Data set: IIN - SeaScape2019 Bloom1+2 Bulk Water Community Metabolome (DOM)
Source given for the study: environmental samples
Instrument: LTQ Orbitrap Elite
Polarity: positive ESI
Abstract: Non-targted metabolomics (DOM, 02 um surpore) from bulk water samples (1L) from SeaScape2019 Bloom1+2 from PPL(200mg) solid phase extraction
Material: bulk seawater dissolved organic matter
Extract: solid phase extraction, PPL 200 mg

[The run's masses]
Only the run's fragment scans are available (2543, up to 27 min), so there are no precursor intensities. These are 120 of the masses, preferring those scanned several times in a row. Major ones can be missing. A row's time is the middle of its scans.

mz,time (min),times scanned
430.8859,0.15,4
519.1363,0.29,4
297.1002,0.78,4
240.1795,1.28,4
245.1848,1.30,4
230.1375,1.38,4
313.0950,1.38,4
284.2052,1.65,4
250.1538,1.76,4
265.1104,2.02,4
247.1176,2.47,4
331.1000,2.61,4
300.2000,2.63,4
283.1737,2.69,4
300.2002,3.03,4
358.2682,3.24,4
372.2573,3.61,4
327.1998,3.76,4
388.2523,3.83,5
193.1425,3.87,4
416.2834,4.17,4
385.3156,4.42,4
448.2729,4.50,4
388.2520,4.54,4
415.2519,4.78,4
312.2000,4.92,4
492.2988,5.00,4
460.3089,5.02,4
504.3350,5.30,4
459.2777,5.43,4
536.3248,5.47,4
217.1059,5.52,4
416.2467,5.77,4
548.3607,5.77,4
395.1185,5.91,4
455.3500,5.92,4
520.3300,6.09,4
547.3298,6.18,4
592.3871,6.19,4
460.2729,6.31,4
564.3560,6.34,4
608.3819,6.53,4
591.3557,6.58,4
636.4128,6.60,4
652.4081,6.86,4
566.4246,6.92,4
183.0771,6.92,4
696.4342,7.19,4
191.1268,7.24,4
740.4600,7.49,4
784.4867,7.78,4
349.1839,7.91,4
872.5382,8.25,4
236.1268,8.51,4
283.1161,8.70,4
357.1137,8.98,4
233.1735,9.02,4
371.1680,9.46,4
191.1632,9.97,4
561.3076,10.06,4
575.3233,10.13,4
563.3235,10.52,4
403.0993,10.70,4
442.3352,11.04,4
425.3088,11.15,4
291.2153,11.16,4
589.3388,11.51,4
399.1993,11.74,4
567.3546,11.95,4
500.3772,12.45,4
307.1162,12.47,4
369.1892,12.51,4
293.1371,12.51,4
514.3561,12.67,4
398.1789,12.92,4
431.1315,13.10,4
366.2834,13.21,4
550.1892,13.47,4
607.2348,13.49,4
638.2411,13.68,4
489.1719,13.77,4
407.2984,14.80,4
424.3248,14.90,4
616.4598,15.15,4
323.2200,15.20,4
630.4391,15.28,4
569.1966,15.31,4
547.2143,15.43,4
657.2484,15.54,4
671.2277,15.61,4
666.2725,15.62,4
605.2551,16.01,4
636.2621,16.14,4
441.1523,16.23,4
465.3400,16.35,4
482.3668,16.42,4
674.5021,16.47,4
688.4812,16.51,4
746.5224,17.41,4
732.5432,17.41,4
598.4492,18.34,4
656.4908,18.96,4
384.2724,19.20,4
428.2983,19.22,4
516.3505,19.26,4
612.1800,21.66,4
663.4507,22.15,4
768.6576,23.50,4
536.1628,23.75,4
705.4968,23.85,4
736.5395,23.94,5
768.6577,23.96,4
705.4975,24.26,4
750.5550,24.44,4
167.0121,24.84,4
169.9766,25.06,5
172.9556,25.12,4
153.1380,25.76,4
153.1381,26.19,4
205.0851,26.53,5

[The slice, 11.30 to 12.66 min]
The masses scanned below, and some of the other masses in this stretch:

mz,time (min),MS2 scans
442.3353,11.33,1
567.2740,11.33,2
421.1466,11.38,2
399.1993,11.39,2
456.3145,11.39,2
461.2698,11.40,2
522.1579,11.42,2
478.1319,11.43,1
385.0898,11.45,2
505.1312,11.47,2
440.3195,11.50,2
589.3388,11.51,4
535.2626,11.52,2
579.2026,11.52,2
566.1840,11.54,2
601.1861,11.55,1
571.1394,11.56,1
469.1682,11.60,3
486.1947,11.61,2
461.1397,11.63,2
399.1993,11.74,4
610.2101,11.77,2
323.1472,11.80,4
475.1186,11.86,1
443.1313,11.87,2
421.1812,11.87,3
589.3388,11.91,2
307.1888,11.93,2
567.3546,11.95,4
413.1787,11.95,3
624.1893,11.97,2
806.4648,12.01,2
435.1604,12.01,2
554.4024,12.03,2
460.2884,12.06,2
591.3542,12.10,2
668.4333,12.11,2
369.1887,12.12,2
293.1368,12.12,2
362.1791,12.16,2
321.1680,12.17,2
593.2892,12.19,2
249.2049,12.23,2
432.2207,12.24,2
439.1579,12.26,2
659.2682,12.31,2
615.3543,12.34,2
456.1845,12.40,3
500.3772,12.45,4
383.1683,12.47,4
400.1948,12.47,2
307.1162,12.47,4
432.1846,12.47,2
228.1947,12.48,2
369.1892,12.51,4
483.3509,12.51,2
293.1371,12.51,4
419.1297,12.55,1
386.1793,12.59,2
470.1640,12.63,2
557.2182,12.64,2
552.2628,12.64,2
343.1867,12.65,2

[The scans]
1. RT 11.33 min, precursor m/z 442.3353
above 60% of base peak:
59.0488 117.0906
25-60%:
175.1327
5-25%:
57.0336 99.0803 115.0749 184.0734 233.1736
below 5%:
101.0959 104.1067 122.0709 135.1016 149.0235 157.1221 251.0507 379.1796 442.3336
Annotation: [M+NH4]+ of C21H44O8, probably PPG (7), CC(O)COC(C)COC(C)COC(C)COC(C)COC(C)COC(C)CO. (p = 0.84). Likely class: Organooxygen compounds.
Candidates for C21H44O8 [M+NH4]+, with the chance of each: 0.84 PPG (7), CC(O)COC(C)COC(C)COC(C)COC(C)COC(C)COC(C)CO; 0.03 CC(O)COCC(C)OCC(C)OCC(C)OCC(C)OCC(C)OCC(C)O; 0.13 not listed
Peak assignments: 442.3336 C21H48NO8+ precursor; 233.1736 C12H25O4+; 175.1327 C9H19O3+; 135.1016 C6H15O3+; 117.0906 C6H13O2+; 115.0749 C6H11O2+; 99.0803 C6H11O+; 59.0488 C3H7O+; 57.0336 C3H5O+

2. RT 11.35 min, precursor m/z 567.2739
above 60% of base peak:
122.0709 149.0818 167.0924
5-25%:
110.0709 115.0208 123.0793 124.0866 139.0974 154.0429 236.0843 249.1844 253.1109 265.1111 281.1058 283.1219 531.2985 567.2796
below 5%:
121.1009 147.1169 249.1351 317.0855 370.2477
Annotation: Precursor loses HCl to 531.2985. Small ions: 167.0924 C7H11N4O+, 149.0818 C7H9N4+, 139.0974 C6H11N4+, 124.0866 C6H10N3+, 122.0709 C6H8N3+, 110.0709 C5H8N3+.

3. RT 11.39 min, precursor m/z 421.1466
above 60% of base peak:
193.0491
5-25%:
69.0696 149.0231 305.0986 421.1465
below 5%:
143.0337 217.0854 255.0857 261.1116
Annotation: Tentative composition C21H25O9+. (p = 0.67).
Peak assignments: 421.1465 C21H25O9+ precursor; 255.0857 C12H15O6+; 193.0491 C10H9O4+; 149.0231 C8H5O3+; 69.0696 C5H9+

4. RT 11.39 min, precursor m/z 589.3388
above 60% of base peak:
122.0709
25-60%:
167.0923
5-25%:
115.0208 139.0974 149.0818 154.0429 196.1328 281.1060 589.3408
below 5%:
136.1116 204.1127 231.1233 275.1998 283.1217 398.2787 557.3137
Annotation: Tentative composition C31H49N4O5S+. (p = 0.51).
Peak assignments: 589.3408 C31H49N4O5S+ precursor; 557.3137 C30H45N4O4S+ loss of CH4O; 196.1328 C11H18NO2+; 167.0923 C7H11N4O+; 154.0429 C6H8N3S+; 149.0818 C7H9N4+; 139.0974 C6H11N4+; 122.0709 C6H8N3+; 115.0208 C5H7OS+

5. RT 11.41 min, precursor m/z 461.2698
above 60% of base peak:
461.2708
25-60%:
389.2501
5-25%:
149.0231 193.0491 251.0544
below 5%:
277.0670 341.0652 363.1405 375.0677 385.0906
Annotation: Tentatively CCCCCCOCCOCCOCCOCCOCCOCCOCCC(=O)O (C21H42O9, [M+Na]+). (p = 0.64).
Candidates for C21H42O9 [M+Na]+, with the chance of each: 0.64 CCCCCCOCCOCCOCCOCCOCCOCCOCCC(=O)O; 0.06 CC(O)COC(C)COC(C)COC(C)COC(C)COC(C)COCCC(=O)O; 0.30 not listed
Peak assignments: 461.2708 C21H42NaO9+ precursor; 389.2501 C18H38NaO7+ loss of C3H4O2; 193.0491 C10H9O4+; 149.0231 C8H5O3+

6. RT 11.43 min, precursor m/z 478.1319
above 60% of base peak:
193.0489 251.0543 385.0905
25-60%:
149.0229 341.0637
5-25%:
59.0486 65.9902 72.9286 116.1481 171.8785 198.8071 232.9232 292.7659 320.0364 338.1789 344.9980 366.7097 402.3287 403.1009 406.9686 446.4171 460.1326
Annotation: Tentative composition C22H24NO11+. (p = 0.63).
Peak assignments: 403.1009 C20H19O9+ loss of C2H5NO2; 385.0905 C20H17O8+ loss of C2H7NO3; 341.0637 C18H13O7+; 251.0543 C12H11O6+; 193.0489 C10H9O4+; 149.0229 C8H5O3+; 59.0486 C3H7O+

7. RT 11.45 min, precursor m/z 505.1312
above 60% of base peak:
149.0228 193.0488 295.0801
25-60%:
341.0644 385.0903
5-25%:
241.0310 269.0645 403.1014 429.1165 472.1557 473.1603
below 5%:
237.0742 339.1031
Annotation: Tentative composition C24H25O12+. (p = 0.53).
Peak assignments: 429.1165 C22H21O9+ loss of C2H4O3; 403.1014 C20H19O9+; 385.0903 C20H17O8+; 341.0644 C18H13O7+; 295.0801 C14H15O7+; 269.0645 C12H13O7+; 193.0488 C10H9O4+; 149.0228 C8H5O3+

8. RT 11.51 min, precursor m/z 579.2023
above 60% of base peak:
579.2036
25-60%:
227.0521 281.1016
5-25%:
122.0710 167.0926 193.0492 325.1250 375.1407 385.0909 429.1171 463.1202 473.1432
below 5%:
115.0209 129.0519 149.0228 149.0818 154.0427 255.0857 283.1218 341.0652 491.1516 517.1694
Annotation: C26H36NaO13+; most likely C26H36O13 as [M+Na]+. No structure assigned. This scan alone may not settle the call. (p = 0.88).
Peak assignments: 579.2036 C26H36NaO13+ precursor; 491.1516 C22H28NaO11+ loss of C4H8O2; 473.1432 C24H25O10+; 463.1202 C20H24NaO11+; 375.1407 C18H24NaO7+; 325.1250 C14H22NaO7+; 281.1016 C14H17O6+; 255.0857 C12H15O6+; 227.0521 C8H12NaO6+; 193.0492 C10H9O4+; 149.0228 C8H5O3+; 129.0519 C4H10NaO3+

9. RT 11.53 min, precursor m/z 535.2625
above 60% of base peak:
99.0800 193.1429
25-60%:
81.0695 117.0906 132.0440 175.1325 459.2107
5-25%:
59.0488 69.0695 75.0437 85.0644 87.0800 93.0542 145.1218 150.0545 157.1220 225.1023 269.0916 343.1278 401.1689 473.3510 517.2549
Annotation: C27H39N2O9+; most likely C27H38N2O9 as [M+H]+. No structure assigned. (p = 0.76).
Peak assignments: 459.2107 C24H31N2O7+ loss of C3H8O2; 401.1689 C21H25N2O6+; 343.1278 C18H19N2O5+; 269.0916 C15H13N2O3+; 225.1023 C14H13N2O+; 193.1429 C9H21O4+; 175.1325 C9H19O3+; 157.1220 C9H17O2+; 150.0545 C8H8NO2+; 145.1218 C8H17O2+; 132.0440 C8H6NO+; 117.0906 C6H13O2+; 99.0800 C6H11O+; 93.0542 C3H9O3+; 87.0800 C5H11O+; 85.0644 C5H9O+; 81.0695 C6H9+; 75.0437 C3H7O2+; 69.0695 C5H9+; 59.0488 C3H7O+

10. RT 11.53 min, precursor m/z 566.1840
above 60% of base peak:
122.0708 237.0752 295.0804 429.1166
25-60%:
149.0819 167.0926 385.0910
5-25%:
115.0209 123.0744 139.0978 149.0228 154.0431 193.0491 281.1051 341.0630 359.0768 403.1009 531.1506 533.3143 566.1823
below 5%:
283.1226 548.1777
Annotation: C26H32NO13+; most likely C26H28O13 as [M+NH4]+. No structure assigned. (p = 0.93).
Peak assignments: 566.1823 C26H32NO13+ precursor; 429.1166 C22H21O9+; 403.1009 C20H19O9+; 385.0910 C20H17O8+; 295.0804 C14H15O7+; 237.0752 C12H13O5+; 193.0491 C10H9O4+; 149.0228 C8H5O3+

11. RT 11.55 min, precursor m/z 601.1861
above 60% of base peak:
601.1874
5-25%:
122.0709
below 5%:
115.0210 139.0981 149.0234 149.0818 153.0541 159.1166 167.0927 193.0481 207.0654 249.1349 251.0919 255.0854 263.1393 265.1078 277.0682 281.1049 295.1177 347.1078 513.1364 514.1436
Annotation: Elutes with scan 8, and the two masses fit one molecule, C26H36O13, as [M+Na]+ there and [M+2Na-H]+ here. From this scan alone: Tentative composition C28H34NaO13+. This spectrum alone may not be enough to confirm it.

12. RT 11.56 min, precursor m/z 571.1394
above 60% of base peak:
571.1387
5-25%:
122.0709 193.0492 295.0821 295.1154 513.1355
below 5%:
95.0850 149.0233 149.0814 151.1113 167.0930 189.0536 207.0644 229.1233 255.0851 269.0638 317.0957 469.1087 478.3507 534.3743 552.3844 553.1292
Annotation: Elutes with scan 10, and the two masses fit one molecule, C26H28O13, as [M+NH4]+ there and [M+Na]+ here. That would make the ion C26H28NaO13+.
Peak assignments: 571.1387 C26H28NaO13+ precursor; 553.1292 C26H26NaO12+ loss of H2O; 513.1355 C24H26NaO11+ loss of C2H2O2; 469.1087 C22H22NaO10+; 317.0957 C24H13O+; 255.0851 C12H15O6+; 207.0644 C11H11O4+; 193.0492 C10H9O4+; 189.0536 C11H9O3+; 151.1113 C10H15O+; 149.0814 C6H13O4+; 149.0233 C8H5O3+; 95.0850 C7H11+

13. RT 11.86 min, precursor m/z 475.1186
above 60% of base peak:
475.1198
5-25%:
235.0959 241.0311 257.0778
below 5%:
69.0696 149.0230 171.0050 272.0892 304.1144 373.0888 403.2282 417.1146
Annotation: C21H24NaO11+; most likely C21H24O11 as [M+Na]+. No structure assigned. (p = 0.79).
Peak assignments: 475.1198 C21H24NaO11+ precursor; 417.1146 C19H22NaO9+ loss of C2H2O2; 373.0888 C17H18NaO8+; 257.0778 C13H14NaO4+; 241.0311 C8H10NaO7+; 235.0959 C13H15O4+; 149.0230 C8H5O3+

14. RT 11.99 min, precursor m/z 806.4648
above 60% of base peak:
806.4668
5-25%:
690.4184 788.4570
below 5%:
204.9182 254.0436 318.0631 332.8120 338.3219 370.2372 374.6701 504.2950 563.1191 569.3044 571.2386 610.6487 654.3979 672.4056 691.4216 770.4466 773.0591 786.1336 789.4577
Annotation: Precursor loses H2O to 788.4570, 2 H2O to 770.4466.

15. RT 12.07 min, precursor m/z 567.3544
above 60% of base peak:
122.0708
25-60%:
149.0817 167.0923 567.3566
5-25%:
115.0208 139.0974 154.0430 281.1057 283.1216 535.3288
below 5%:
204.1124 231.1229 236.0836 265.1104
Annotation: Tentative composition C29H51N4O5S+. (p = 0.54).
Peak assignments: 567.3566 C29H51N4O5S+ precursor; 535.3288 C28H47N4O4S+ loss of CH4O; 167.0923 C7H11N4O+; 154.0430 C6H8N3S+; 149.0817 C7H9N4+; 139.0974 C6H11N4+; 122.0708 C6H8N3+; 115.0208 C5H7OS+

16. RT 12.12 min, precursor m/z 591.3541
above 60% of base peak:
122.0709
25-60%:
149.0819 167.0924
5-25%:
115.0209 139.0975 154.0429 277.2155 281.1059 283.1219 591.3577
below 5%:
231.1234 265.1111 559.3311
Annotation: Small ions: 167.0924 C7H11N4O+, 149.0819 C7H9N4+, 139.0975 C6H11N4+, 122.0709 C6H8N3+.

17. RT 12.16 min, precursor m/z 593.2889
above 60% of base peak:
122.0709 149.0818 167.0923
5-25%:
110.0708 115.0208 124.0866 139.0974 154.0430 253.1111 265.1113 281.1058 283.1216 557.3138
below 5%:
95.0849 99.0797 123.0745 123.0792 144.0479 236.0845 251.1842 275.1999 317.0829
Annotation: Precursor loses HCl to 557.3138. Small ions: 167.0923 C7H11N4O+, 149.0818 C7H9N4+, 139.0974 C6H11N4+, 124.0866 C6H10N3+, 122.0709 C6H8N3+, 110.0708 C5H8N3+.

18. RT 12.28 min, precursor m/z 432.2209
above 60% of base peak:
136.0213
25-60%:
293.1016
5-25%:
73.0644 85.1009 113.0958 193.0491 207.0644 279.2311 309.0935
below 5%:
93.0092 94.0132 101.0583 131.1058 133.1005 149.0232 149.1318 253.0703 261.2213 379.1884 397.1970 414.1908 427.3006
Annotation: Small ions: 113.0958 C7H13O+, 85.1009 C6H13+, 73.0644 C4H9O+.

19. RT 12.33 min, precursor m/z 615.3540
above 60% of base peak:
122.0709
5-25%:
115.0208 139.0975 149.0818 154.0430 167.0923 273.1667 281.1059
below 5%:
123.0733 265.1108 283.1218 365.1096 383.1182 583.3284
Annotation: Small ions: 167.0923 C7H11N4O+, 149.0818 C7H9N4+, 139.0975 C6H11N4+, 122.0709 C6H8N3+.

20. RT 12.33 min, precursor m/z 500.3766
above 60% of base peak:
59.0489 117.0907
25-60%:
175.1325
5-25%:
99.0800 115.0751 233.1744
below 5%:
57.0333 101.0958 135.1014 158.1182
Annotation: [M+NH4]+ of C24H50O9, probably PPG (8), CC(O)COC(C)COC(C)COC(C)COC(C)COC(C)COC(C)COC(C)CO. (p = 0.72). Likely class: Organooxygen compounds.
Candidates for C24H50O9 [M+NH4]+, with the chance of each: 0.72 PPG (8), CC(O)COC(C)COC(C)COC(C)COC(C)COC(C)COC(C)COC(C)CO; 0.06 CC(O)COC(C)COC(C)COC(C)COCC(C)OCC(C)OCC(C)OCC(C)O; 0.22 not listed
Peak assignments: 233.1744 C12H25O4+; 175.1325 C9H19O3+; 135.1014 C6H15O3+; 117.0907 C6H13O2+; 115.0751 C6H11O2+; 99.0800 C6H11O+; 59.0489 C3H7O+; 57.0333 C3H5O+

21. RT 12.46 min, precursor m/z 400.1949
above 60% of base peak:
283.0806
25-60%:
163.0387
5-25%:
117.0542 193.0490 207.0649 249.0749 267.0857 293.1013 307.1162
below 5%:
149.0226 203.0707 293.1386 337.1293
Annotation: C19H30NO8+; most likely C19H26O8 as [M+NH4]+. No structure assigned. (p = 0.71).
Peak assignments: 307.1162 C16H19O6+; 283.0806 C13H15O7+; 267.0857 C13H15O6+; 207.0649 C11H11O4+; 193.0490 C10H9O4+; 163.0387 C9H7O3+; 117.0542 C5H9O3+

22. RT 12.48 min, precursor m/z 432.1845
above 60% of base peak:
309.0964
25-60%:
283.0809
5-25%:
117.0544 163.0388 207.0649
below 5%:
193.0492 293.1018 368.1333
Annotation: C19H30NO10+; most likely C19H26O10 as [M+NH4]+. No structure assigned. Much of the strong signal is not assigned to this ion.

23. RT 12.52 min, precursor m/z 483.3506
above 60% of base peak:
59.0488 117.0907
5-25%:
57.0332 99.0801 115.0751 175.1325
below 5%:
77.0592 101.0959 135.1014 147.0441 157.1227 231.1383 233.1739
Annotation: Comes out with scan 20, and together they fit one molecule, C24H50O9, as [M+NH4]+ there and [M+H]+ here. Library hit: PPG (8); C24H50O9; [M+H]+; CC(O)COC(C)COC(C)COC(C)COC(C)COC(C)COC(C)COC(C)CO. Regioisomers cannot be ruled out by MS2. Belongs to Organic oxygen compounds > Organooxygen compounds.
Peak assignments: 233.1739 C12H25O4+; 175.1325 C9H19O3+; 117.0907 C6H13O2+; 115.0751 C6H11O2+; 101.0959 C6H13O+; 99.0801 C6H11O+; 59.0488 C3H7O+; 57.0332 C3H5O+

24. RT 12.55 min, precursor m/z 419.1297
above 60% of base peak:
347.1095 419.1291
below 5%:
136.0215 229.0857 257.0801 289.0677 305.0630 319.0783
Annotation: C19H24NaO9+; most likely C19H24O9 as [M+Na]+. No structure assigned. (p = 0.87). Likely class: Benzene and substituted derivatives. Another ion of the same compound would help confirm this.
Peak assignments: 419.1291 C19H24NaO9+ precursor; 347.1095 C16H20NaO7+ loss of C3H4O2

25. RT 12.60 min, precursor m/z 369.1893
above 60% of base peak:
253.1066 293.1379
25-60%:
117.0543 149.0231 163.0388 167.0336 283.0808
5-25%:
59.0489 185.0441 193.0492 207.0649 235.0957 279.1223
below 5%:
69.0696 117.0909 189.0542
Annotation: Tentative composition C19H29O7+. (p = 0.85).
Peak assignments: 293.1379 C16H21O5+ loss of C3H8O2; 283.0808 C13H15O7+ loss of C6H14; 279.1223 C15H19O5+ loss of C4H10O2; 253.1066 C13H17O5+; 235.0957 C13H15O4+; 207.0649 C11H11O4+; 193.0492 C10H9O4+; 185.0441 C8H9O5+; 167.0336 C8H7O4+; 163.0388 C9H7O3+; 149.0231 C8H5O3+; 117.0909 C6H13O2+; 117.0543 C5H9O3+; 59.0489 C3H7O+

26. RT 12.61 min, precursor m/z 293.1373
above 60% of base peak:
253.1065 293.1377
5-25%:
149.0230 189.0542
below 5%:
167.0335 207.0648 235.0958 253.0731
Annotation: Tentative composition C16H21O5+. (p = 0.78).
Peak assignments: 293.1377 C16H21O5+ precursor; 253.1065 C13H17O5+ loss of C3H4; 207.0648 C11H11O4+ loss of C5H10O; 189.0542 C11H9O3+; 167.0335 C8H7O4+; 149.0230 C8H5O3+

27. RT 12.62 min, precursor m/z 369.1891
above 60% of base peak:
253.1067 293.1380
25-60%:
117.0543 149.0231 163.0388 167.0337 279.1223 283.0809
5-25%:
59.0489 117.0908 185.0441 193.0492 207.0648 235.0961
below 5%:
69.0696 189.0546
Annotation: Tentative composition C19H29O7+. (p = 0.85).
Peak assignments: 293.1380 C16H21O5+ loss of C3H8O2; 283.0809 C13H15O7+ loss of C6H14; 279.1223 C15H19O5+ loss of C4H10O2; 253.1067 C13H17O5+; 235.0961 C13H15O4+; 207.0648 C11H11O4+; 193.0492 C10H9O4+; 185.0441 C8H9O5+; 167.0337 C8H7O4+; 163.0388 C9H7O3+; 149.0231 C8H5O3+; 117.0908 C6H13O2+; 117.0543 C5H9O3+; 59.0489 C3H7O+

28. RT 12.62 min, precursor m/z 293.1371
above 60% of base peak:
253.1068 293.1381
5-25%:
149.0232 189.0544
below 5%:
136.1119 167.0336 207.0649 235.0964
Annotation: Tentative composition C16H21O5+. (p = 0.78).
Peak assignments: 293.1381 C16H21O5+ precursor; 253.1068 C13H17O5+ loss of C3H4; 207.0649 C11H11O4+ loss of C5H10O; 189.0544 C11H9O3+; 167.0336 C8H7O4+; 149.0232 C8H5O3+

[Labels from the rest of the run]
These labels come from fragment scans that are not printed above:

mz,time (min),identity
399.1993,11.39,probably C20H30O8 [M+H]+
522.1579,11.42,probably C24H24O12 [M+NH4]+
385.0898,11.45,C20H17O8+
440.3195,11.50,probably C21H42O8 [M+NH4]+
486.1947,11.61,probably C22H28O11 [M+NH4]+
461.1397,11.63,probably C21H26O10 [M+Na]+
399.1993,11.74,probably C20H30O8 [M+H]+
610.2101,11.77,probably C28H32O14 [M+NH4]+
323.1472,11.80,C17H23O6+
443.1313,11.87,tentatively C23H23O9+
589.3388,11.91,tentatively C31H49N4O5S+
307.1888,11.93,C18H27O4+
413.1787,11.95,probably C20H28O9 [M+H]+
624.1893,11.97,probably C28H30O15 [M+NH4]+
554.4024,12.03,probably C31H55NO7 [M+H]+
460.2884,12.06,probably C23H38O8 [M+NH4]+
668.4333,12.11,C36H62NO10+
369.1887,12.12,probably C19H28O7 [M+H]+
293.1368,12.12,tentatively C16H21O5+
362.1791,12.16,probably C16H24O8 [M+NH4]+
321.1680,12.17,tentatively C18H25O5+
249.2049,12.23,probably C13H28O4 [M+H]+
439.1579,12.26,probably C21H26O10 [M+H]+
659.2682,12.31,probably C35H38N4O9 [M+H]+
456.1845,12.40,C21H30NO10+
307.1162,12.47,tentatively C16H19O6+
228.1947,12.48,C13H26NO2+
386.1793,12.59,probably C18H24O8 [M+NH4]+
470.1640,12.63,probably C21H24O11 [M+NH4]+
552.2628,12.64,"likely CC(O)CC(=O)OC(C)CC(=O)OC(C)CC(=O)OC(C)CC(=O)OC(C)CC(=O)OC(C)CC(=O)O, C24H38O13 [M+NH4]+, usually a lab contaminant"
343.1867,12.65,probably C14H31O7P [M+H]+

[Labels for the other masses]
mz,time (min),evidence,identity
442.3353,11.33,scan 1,"likely PPG (7), C21H44O8 [M+NH4]+, usually a lab contaminant"
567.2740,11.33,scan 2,unknown
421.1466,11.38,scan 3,tentatively C21H25O9+
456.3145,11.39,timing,"probably [M+NH4]+ of the molecule that gives 461.2698 (tentatively CCCCCCOCCOCCOCCOCCOCCOCCOCCC(=O)O), usually a lab contaminant"
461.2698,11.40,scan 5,"tentatively CCCCCCOCCOCCOCCOCCOCCOCCOCCC(=O)O, C21H42O9 [M+Na]+, usually a lab contaminant"
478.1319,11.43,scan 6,tentatively C22H24NO11+
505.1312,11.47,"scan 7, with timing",probably [M+H]+ of the molecule that gives 522.1579 (C24H24O12)
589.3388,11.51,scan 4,tentatively C31H49N4O5S+
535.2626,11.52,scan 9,probably C27H38N2O9 [M+H]+
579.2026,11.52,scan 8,probably C26H36O13 [M+Na]+
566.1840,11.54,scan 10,probably C26H28O13 [M+NH4]+
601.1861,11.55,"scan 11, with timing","tentatively C28H34NaO13+, though it may just be [M+2Na-H]+ of the molecule that gives 579.2026 (C26H36O13)"
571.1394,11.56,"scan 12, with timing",probably [M+Na]+ of the molecule that gives 566.1840 (C26H28O13)
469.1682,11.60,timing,probably [M+H]+ of the molecule that gives 486.1947 (C22H28O11)
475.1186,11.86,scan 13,probably C21H24O11 [M+Na]+
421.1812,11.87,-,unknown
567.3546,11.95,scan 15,tentatively C29H51N4O5S+
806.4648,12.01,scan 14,unknown
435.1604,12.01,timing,probably [M+Na]+ of the molecule that gives 413.1787 (C20H28O9)
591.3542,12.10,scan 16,unknown
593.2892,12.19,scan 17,unknown
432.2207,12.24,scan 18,unknown
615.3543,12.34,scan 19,unknown
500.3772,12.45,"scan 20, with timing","probably [M+NH4]+ of the molecule that gives 483.3509 (putatively PPG (8)), usually a lab contaminant"
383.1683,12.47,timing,probably [M+H]+ of the molecule that gives 400.1948 (C19H26O8)
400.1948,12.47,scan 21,probably C19H26O8 [M+NH4]+
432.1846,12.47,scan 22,probably C19H26O10 [M+NH4]+ (the spectrum may be mixed)
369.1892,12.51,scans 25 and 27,tentatively C19H29O7+
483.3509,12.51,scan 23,"putatively PPG (8), C24H50O9 [M+H]+, usually a lab contaminant"
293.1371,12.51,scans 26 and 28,tentatively C16H21O5+
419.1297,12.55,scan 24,probably C19H24O9 [M+Na]+
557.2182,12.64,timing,"probably [M+Na]+ of the molecule that gives 552.2628 (C24H38O13), usually a lab contaminant"

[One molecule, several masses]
- At 11.40 min, 2 masses probably come from one molecule, tentatively CCCCCCOCCOCCOCCOCCOCCOCCOCCC(=O)O (C21H42O9), usually a lab contaminant: 461.2698 [M+Na]+ and 456.3145 [M+NH4]+.
- At 11.42 min, 2 masses probably come from one molecule, C24H24O12: 522.1579 [M+NH4]+ and 505.1312 [M+H]+.
- At 11.54 min, 2 masses probably come from one molecule, C26H28O13: 566.1840 [M+NH4]+ and 571.1394 [M+Na]+.
- At 11.61 min, 2 masses probably come from one molecule, C22H28O11: 486.1947 [M+NH4]+ and 469.1682 [M+H]+.
- At 11.95 min, 2 masses probably come from one molecule, C20H28O9: 413.1787 [M+H]+ and 435.1604 [M+Na]+.
- At 12.47 min, 2 masses probably come from one molecule, C19H26O8: 400.1948 [M+NH4]+ and 383.1683 [M+H]+.
- At 12.51 min, 2 masses probably come from one molecule, putatively PPG (8) (C24H50O9), usually a lab contaminant: 483.3509 [M+H]+ and 500.3772 [M+NH4]+.
- At 12.64 min, 2 masses probably come from one molecule, likely CC(O)CC(=O)OC(C)CC(=O)OC(C)CC(=O)OC(C)CC(=O)OC(C)CC(=O)OC(C)CC(=O)O (C24H38O13), usually a lab contaminant: 552.2628 [M+NH4]+ and 557.2182 [M+Na]+.